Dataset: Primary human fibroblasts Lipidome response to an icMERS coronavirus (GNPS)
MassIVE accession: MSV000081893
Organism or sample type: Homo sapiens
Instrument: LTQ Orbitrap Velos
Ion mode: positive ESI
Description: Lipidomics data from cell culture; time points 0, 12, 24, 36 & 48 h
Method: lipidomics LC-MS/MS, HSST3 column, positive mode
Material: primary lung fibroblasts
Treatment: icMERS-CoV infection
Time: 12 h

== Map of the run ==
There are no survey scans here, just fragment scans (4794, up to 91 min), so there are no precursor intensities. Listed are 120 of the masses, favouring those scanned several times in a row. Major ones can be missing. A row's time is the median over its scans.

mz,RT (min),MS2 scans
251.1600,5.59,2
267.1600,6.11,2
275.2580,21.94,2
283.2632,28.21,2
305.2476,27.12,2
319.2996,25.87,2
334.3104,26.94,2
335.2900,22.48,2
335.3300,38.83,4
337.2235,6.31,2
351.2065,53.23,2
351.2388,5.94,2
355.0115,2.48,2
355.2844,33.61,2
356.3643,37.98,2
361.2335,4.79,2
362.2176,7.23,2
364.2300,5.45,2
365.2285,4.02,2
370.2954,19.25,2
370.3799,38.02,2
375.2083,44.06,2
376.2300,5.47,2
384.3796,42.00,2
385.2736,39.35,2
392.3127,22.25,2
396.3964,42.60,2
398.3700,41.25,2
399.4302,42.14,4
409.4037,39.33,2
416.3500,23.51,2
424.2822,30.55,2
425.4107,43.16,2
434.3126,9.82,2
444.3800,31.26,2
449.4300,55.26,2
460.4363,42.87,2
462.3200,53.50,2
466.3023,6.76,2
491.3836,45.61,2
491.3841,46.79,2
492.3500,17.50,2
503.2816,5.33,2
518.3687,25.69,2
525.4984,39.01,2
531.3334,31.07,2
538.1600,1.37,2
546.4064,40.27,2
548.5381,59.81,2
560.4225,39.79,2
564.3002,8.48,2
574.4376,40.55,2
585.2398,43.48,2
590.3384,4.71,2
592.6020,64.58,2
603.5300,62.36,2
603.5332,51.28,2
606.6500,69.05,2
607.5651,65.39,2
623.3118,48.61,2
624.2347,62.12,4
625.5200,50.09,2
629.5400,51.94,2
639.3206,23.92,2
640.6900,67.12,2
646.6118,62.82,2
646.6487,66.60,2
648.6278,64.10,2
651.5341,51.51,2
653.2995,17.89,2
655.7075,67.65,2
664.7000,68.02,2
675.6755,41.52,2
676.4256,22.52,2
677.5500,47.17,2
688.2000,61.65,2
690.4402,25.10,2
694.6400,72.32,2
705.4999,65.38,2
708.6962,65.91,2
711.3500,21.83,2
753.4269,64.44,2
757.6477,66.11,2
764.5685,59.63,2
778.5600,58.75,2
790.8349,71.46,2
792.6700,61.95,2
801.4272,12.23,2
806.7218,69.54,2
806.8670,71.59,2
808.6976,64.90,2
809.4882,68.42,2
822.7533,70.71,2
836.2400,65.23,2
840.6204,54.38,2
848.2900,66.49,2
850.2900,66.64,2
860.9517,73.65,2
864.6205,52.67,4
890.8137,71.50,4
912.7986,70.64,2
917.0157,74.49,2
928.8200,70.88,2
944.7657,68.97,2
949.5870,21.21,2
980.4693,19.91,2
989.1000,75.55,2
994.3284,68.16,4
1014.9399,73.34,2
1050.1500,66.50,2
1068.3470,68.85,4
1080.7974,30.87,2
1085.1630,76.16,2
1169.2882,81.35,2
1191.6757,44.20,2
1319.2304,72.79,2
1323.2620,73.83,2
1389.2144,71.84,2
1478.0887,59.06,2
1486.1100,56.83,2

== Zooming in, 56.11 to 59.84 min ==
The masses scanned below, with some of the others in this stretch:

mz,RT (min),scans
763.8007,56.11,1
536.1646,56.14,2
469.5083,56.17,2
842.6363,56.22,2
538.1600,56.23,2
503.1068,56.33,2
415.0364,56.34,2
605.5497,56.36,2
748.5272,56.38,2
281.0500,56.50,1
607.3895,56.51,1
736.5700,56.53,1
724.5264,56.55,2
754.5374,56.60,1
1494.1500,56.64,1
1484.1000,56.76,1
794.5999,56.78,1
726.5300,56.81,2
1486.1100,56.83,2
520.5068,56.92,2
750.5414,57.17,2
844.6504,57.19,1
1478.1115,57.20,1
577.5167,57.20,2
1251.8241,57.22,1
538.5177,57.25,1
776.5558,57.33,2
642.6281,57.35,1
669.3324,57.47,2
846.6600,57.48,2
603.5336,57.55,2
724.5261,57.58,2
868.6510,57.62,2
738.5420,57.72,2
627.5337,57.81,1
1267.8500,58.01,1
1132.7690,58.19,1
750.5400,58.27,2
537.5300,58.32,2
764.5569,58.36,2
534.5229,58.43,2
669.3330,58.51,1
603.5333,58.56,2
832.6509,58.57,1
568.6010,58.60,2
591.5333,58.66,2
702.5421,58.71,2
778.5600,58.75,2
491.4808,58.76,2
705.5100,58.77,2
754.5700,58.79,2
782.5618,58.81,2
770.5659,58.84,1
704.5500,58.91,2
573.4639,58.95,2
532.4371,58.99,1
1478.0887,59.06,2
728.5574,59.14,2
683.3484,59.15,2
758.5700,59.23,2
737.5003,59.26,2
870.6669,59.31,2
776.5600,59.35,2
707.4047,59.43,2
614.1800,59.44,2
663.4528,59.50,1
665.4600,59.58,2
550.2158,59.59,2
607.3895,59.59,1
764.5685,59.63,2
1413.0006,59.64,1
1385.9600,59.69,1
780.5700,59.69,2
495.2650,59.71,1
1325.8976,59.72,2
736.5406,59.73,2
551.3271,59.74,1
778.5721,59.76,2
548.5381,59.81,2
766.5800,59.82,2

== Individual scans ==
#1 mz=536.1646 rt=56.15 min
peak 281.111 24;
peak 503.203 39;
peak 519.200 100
Likely siloxane background ion. This scan alone may not settle the call. Estimated probability 0.93.

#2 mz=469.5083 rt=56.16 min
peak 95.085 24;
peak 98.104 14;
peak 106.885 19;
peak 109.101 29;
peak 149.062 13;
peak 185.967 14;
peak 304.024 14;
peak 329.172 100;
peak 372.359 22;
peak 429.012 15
Tentative composition C30H65N2O+. This scan alone may not settle the call.

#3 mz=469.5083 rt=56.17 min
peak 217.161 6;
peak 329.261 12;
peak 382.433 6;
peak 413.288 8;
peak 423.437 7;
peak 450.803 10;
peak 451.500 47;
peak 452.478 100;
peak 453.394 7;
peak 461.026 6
Tentative composition C30H65N2O+.

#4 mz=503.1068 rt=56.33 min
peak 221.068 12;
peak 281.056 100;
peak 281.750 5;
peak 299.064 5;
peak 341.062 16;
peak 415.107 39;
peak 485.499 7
Likely siloxane background ion. This scan alone may not settle the call. Estimated probability 0.93.

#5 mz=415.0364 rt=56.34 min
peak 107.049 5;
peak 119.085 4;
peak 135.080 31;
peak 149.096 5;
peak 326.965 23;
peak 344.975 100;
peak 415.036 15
Likely inorganic or metal-containing ion. This scan alone may not settle the call. Estimated probability 0.71.

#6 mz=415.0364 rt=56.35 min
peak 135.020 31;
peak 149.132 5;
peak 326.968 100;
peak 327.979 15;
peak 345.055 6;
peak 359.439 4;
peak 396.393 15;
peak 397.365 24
Likely inorganic or metal-containing ion. This scan alone may not settle the call. Estimated probability 0.67.

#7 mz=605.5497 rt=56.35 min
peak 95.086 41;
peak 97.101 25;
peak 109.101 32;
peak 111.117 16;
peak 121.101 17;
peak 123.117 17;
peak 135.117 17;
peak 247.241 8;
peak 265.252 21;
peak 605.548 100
Ion C39H73O4+, likely [M+H-H2O]+ of C39H74O5; structure open. Estimated probability 0.95. Class: Glycerolipids.
Fragment ions:
- 95.086 C7H11+
- 97.101 C7H13+
- 109.101 C8H13+
- 111.117 C8H15+
- 121.101 C9H13+
- 123.117 C9H15+
- 135.117 C10H15+
- 247.241 C18H31+
- 265.252 C18H33O+
- 605.548 C39H73O4+ (precursor)

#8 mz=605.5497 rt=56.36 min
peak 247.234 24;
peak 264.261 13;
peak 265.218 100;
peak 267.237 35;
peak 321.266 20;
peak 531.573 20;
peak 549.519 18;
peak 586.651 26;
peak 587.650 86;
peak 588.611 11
Tentative composition C39H73O4+.

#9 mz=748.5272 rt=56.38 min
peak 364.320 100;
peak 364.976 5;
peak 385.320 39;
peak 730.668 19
A weak lead: PE 38:5, C43H76NO8P, [M+H-H2O]+. Estimated probability 0.62.
Fragment ions:
- 364.320 C23H42NO2+

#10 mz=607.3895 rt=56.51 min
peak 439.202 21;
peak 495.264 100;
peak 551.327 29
Ion C38H56O4P+, likely [M+H]+ of C38H55O4P; structure open. Estimated probability 0.88. Class: Organic phosphoric acids and derivatives.
Candidates for C38H55O4P [M+H]+, with the chance of each:
- CC(C)(C)c1ccc(OP(=O)(Oc2ccc(C(C)(C)C)cc2C(C)(C)C)Oc2ccc(C(C)(C)C)cc2C(C)(C)C)cc1 (in silico): 16%
- (2-tert-butylphenyl) bis(2,4-ditert-butylphenyl) phosphate, CC(C)(C)c1ccc(OP(=O)(Oc2ccccc2C(C)(C)C)Oc2ccc(C(C)(C)C)cc2C(C)(C)C)c(C(C)(C)C)c1: 4%
- not listed: 80%
Fragment ions:
- 439.202 C26H32O4P+ (loss of C12H24)
- 495.264 C30H40O4P+ (loss of C8H16)
- 551.327 C34H48O4P+ (loss of C4H8)

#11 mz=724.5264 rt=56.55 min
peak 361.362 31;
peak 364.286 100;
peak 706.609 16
Ion formula C41H75NO7P+; adduct and structure open. Estimated probability 0.98. Class: Glycerophospholipids. This scan alone may not settle the call.
Fragment ions:
- 364.286 C22H38NO3+

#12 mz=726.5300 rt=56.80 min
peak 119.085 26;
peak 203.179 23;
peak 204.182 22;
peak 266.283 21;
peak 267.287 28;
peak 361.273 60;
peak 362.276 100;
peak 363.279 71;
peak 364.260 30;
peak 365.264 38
Low-mass fragments fit 119.085 C9H11+.

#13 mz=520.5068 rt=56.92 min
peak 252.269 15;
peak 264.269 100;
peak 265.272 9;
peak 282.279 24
The fragments point to ceramide: Cer 18:1;O2/16:0, C34H67NO3, [M+H-H2O]+.
Fragment ions:
- 252.269 C17H34N+
- 264.269 C18H34N+
- 282.279 C18H36NO+

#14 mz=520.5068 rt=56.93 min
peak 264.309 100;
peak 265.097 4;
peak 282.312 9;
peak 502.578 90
Ion formula C34H66NO2+; adduct and structure open. This scan alone may not settle the call. Much of the strong signal is not assigned to this ion.

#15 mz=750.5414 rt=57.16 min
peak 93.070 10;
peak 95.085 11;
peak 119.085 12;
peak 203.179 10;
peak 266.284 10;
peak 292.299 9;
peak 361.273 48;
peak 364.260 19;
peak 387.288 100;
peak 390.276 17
Ion formula C43H77NO7P+; adduct and structure open. Estimated probability 1.00. Class: Glycerophospholipids.
Fragment ions:
- 93.070 C7H9+
- 95.085 C7H11+
- 119.085 C9H11+
- 203.179 C15H23+
- 266.284 C18H36N+
- 292.299 C20H38N+
- 361.273 C23H37O3+
- 364.260 C18H39NO4P+
- 387.288 C25H39O3+

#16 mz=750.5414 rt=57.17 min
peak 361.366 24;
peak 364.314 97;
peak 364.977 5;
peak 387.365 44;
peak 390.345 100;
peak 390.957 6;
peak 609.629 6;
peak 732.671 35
Ion formula C43H77NO7P+; adduct and structure open. This scan alone may not settle the call.

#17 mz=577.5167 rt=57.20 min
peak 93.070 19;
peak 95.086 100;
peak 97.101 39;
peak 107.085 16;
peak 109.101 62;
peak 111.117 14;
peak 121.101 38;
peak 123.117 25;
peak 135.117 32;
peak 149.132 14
Ion formula C37H69O4+; adduct and structure open. Estimated probability 1.00. Class: Glycerolipids.
Fragment ions:
- 93.070 C7H9+
- 95.086 C7H11+
- 97.101 C7H13+
- 107.085 C8H11+
- 109.101 C8H13+
- 111.117 C8H15+
- 121.101 C9H13+
- 123.117 C9H15+
- 135.117 C10H15+
- 149.132 C11H17+

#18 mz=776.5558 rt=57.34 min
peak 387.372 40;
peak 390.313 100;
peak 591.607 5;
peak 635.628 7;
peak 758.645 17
A weak lead: PE 40:5, C45H80NO8P, [M+H-H2O]+. Estimated probability 0.52.

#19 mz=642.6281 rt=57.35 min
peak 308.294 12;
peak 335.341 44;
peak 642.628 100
Ion C42H80N3O+, likely [M]+ of C42H80N3O; structure open. Estimated probability 0.92. Class: Fatty Acyls.
Candidates for C42H80N3O [M]+, with the chance of each:
- CCCCCCCCC=CCCCCCCCCC1=NCC[N+]1(C)CCNC(=O)CCCCCCCC=CCCCCCCCC: 22%
- CCCCCCCCC=CCCCCCCCC(=O)NCC[N+]1(CC)CCN=C1CCCCCCCC=CCCCCCCCC: 22%
- not listed: 56%
Fragment ions:
- 308.294 C20H38NO+
- 335.341 C22H43N2+
- 642.628 C42H80N3O+ (precursor)

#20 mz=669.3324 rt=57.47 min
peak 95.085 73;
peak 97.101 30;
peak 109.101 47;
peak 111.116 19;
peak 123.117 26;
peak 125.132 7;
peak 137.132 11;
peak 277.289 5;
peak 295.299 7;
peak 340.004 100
Low-mass fragments fit 137.132 C10H17+, 125.132 C9H17+, 123.117 C9H15+, 111.116 C8H15+, 109.101 C8H13+, 97.101 C7H13+, 95.085 C7H11+.

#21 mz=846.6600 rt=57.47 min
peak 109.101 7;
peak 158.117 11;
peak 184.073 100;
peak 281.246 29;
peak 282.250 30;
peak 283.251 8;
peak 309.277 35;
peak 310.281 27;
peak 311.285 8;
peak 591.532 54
Low-mass fragments fit 109.101 C8H13+.

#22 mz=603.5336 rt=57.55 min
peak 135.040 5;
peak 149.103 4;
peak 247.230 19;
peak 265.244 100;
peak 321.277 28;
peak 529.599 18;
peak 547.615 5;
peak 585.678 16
Tentative composition C39H71O4+.

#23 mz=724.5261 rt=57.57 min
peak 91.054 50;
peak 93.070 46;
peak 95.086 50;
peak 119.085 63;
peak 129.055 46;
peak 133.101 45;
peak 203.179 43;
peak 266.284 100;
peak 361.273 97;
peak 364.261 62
Ion formula C41H75NO7P+; adduct and structure open. Estimated probability 1.00. Class: Glycerophospholipids.
Fragment ions:
- 91.054 C7H7+
- 93.070 C7H9+
- 95.086 C7H11+
- 119.085 C9H11+
- 129.055 C6H9O3+
- 133.101 C10H13+
- 203.179 C15H23+
- 266.284 C18H36N+
- 361.273 C23H37O3+

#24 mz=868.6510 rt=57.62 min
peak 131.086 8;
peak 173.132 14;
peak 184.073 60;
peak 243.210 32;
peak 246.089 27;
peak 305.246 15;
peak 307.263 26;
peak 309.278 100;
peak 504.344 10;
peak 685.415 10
Low-mass fragments fit 173.132 C13H17+, 131.086 C10H11+.

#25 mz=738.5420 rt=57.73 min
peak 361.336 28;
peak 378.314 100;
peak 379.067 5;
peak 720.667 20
Ion formula C42H77NO7P+; adduct and structure open. Estimated probability 0.98. Class: Glycerophospholipids. This scan alone may not settle the call.
Fragment ions:
- 361.336 C24H43NO+•

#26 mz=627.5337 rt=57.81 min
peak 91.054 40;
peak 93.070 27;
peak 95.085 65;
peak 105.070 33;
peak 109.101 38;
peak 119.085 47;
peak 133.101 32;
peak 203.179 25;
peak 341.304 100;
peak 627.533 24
Ion C41H71O4+, likely [M+H-H2O]+ of C41H72O5; structure open. Estimated probability 0.95. Class: Glycerolipids.
Fragment ions:
- 91.054 C7H7+
- 93.070 C7H9+
- 95.085 C7H11+
- 105.070 C8H9+
- 109.101 C8H13+
- 119.085 C9H11+
- 133.101 C10H13+
- 203.179 C15H23+
- 341.304 C21H41O3+
- 627.533 C41H71O4+ (precursor)

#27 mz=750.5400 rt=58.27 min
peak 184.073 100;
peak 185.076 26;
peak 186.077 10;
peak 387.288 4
Tentative composition C43H77NO7P+. Estimated probability 0.82. Class: Glycerophospholipids.
Fragment ions:
- 184.073 C5H15NO4P+
- 387.288 C25H39O3+

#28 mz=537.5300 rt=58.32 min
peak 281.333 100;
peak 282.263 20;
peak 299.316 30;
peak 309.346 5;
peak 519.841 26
Ion formula C34H69N2O2+; adduct and structure open. This scan alone may not settle the call. Much of the strong signal is not assigned to this ion.

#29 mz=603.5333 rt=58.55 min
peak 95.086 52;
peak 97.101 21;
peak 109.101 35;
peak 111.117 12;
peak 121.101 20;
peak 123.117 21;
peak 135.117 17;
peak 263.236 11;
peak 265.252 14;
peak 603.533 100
Ion C39H71O4+, likely [M+H-H2O]+ of C39H72O5; structure open. Estimated probability 0.92. Class: Glycerolipids.
Fragment ions:
- 95.086 C7H11+
- 97.101 C7H13+
- 109.101 C8H13+
- 111.117 C8H15+
- 121.101 C9H13+
- 123.117 C9H15+
- 135.117 C10H15+
- 263.236 C18H31O+
- 265.252 C18H33O+
- 603.533 C39H71O4+ (precursor)

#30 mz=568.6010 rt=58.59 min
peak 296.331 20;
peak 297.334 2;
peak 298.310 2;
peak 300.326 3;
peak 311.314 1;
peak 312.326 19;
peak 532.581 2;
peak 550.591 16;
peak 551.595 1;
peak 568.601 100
Ion C37H78NO2+, likely [M+H]+ of C37H77NO2; structure open. Estimated probability 0.86.
Candidates for C37H77NO2 [M+H]+, with the chance of each:
- 1-[2-hydroxyoctadecyl(methyl)amino]octadecan-2-ol, CCCCCCCCCCCCCCCCC(O)CN(C)CC(O)CCCCCCCCCCCCCCCC: 24%
- CCCCCCCCCCCCCCCCCC[N+](C)([O-])CC(O)CCCCCCCCCCCCCCCC (in silico): 6%
- not listed: 70%
Fragment ions:
- 296.331 C20H42N+
- 298.310 C19H40NO+
- 300.326 C19H42NO+
- 312.326 C20H42NO+
- 532.581 C37H74N+ (loss of 2 H2O)
- 550.591 C37H76NO+ (loss of H2O)
- 568.601 C37H78NO2+ (precursor)

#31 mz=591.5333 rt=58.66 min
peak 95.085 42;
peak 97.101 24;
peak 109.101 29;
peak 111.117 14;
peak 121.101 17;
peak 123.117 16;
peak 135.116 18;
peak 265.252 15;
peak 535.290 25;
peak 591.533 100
Ion C38H71O4+, likely [M+H-H2O]+ of C38H72O5; structure open. Estimated probability 0.94. Class: Glycerolipids.
Fragment ions:
- 95.085 C7H11+
- 97.101 C7H13+
- 109.101 C8H13+
- 111.117 C8H15+
- 121.101 C9H13+
- 123.117 C9H15+
- 135.116 C10H15+
- 265.252 C18H33O+
- 591.533 C38H71O4+ (precursor)

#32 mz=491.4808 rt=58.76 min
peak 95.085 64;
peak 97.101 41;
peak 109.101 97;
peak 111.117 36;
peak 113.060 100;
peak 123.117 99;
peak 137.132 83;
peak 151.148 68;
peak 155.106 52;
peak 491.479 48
Tentative composition C33H63O2+. Estimated probability 0.79.
Fragment ions:
- 95.085 C7H11+
- 97.101 C7H13+
- 109.101 C8H13+
- 111.117 C8H15+
- 113.060 C6H9O2+
- 123.117 C9H15+
- 137.132 C10H17+
- 151.148 C11H19+
- 155.106 C9H15O2+
- 491.479 C33H63O2+ (precursor)

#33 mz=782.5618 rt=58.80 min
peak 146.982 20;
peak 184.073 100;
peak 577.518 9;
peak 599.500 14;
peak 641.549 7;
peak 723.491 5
Ion formula C42H82NNaO8P+; adduct and structure open. Estimated probability 0.97. Class: Glycerophospholipids.
Fragment ions:
- 146.982 C2H5NaO4P+
- 641.549 C40H74NaO4+ (loss of C2H8NO4P)
- 723.491 C39H73NaO8P+ (loss of C3H9N)

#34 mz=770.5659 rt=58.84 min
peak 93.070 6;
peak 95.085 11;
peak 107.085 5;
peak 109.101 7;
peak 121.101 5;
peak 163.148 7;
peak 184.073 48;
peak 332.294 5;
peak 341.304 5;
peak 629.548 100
Ion formula C43H81NO8P+; adduct and structure open. Estimated probability 1.00. Class: Glycerophospholipids.
Fragment ions:
- 93.070 C7H9+
- 95.085 C7H11+
- 107.085 C8H11+
- 109.101 C8H13+
- 121.101 C9H13+
- 163.148 C12H19+
- 184.073 C5H15NO4P+
- 332.294 C22H38NO+
- 341.304 C21H41O3+
- 629.548 C41H73O4+ (loss of C2H8NO4P)

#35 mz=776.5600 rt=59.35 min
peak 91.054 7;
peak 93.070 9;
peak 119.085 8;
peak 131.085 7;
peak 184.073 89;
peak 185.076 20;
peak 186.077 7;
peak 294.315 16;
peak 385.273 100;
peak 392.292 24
Ion formula C45H79NO7P+; adduct and structure open. Estimated probability 0.99. Class: Glycerophospholipids.
Fragment ions:
- 91.054 C7H7+
- 93.070 C7H9+
- 119.085 C9H11+
- 131.085 C10H11+
- 184.073 C5H15NO4P+
- 294.315 C20H40N+

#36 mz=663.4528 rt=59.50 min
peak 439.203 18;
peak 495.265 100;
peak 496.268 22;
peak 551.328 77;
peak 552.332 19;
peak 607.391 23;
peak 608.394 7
Neutral formula C42H63O4P ([M+H]+); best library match Tris(2,4-di-tert-butylphenyl)phosphate, SMILES CC(C)(C)c1ccc(OP(=O)(Oc2ccc(C(C)(C)C)cc2C(C)(C)C)Oc2ccc(C(C)(C)C)cc2C(C)(C)C)c(C(C)(C)C)c1. Class: Organic acids and derivatives / Organic phosphoric acids and derivatives.
Fragment ions:
- 439.203 C26H32O4P+
- 495.265 C30H40O4P+ (loss of C12H24)
- 551.328 C34H48O4P+ (loss of C8H16)
- 607.391 C38H56O4P+ (loss of C4H8)

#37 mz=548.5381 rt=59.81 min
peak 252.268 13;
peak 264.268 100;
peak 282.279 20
The fragments point to ceramide: Cer 18:1;O2/18:0, C36H71NO3, [M+H-H2O]+.
Fragment ions:
- 252.268 C17H34N+
- 264.268 C18H34N+
- 282.279 C18H36NO+

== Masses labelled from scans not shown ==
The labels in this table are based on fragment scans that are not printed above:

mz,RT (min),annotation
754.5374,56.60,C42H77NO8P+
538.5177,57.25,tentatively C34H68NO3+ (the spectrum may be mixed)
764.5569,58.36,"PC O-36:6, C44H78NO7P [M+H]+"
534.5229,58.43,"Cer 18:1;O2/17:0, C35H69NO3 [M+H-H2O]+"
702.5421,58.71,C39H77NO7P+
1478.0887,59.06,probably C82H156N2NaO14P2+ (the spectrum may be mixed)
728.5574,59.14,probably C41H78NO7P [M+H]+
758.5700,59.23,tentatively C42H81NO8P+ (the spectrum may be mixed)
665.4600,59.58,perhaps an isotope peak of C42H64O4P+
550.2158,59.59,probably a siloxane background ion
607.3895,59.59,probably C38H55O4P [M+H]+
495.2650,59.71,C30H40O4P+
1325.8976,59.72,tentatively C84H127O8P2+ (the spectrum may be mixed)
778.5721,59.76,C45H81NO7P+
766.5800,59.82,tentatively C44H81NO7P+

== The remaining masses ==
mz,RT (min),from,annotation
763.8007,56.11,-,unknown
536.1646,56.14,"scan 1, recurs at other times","probably a siloxane background ion (perhaps background, or a peak's tail)"
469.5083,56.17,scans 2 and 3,tentatively C30H65N2O+
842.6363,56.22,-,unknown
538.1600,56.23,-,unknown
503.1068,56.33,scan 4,probably a siloxane background ion
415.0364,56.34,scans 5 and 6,probably an inorganic or metal-containing ion
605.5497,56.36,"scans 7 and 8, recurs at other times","probably C39H74O5 [M+H-H2O]+ (perhaps background, or a peak's tail)"
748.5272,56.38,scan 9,"tentatively PE 38:5, C43H76NO8P [M+H-H2O]+"
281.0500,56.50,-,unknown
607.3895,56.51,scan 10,probably C38H55O4P [M+H]+
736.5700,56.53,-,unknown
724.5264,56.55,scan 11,probably C41H75NO7P+
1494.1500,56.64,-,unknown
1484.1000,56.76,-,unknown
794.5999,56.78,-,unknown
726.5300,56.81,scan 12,unknown
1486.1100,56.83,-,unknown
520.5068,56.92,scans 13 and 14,"Cer 18:1;O2/16:0, C34H67NO3 [M+H-H2O]+"
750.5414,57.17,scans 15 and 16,C43H77NO7P+
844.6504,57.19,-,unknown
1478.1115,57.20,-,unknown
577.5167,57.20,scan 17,C37H69O4+
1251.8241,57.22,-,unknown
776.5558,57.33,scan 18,"tentatively PE 40:5, C45H80NO8P [M+H-H2O]+"
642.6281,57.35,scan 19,probably C42H80N3O [M]+
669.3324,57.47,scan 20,unknown
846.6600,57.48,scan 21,unknown
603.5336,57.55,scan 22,tentatively C39H71O4+
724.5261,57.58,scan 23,C41H75NO7P+
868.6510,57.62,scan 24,unknown
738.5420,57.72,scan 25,probably C42H77NO7P+
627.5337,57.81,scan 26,probably C41H72O5 [M+H-H2O]+
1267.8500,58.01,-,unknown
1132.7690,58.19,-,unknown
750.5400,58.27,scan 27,tentatively C43H77NO7P+
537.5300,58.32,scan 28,probably C34H69N2O2+ (the spectrum may be mixed)
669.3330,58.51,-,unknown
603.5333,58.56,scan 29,probably C39H72O5 [M+H-H2O]+
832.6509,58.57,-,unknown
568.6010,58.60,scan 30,probably C37H77NO2 [M+H]+
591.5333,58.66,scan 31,probably C38H72O5 [M+H-H2O]+
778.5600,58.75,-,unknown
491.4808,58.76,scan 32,tentatively C33H63O2+
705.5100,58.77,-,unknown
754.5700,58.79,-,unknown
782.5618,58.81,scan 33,C42H82NNaO8P+
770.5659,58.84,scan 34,C43H81NO8P+
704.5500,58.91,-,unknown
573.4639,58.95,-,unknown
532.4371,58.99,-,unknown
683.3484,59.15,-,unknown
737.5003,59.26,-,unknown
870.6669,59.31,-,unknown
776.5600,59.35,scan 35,C45H79NO7P+
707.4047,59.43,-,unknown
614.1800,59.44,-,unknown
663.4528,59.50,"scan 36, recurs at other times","putatively Tris(2,4-di-tert-butylphenyl)phosphate, C42H63O4P [M+H]+, usually a lab contaminant (perhaps background, or a peak's tail)"
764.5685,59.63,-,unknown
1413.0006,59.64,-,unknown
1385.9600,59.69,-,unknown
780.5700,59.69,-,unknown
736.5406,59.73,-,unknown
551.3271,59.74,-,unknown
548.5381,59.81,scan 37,"Cer 18:1;O2/18:0, C36H71NO3 [M+H-H2O]+"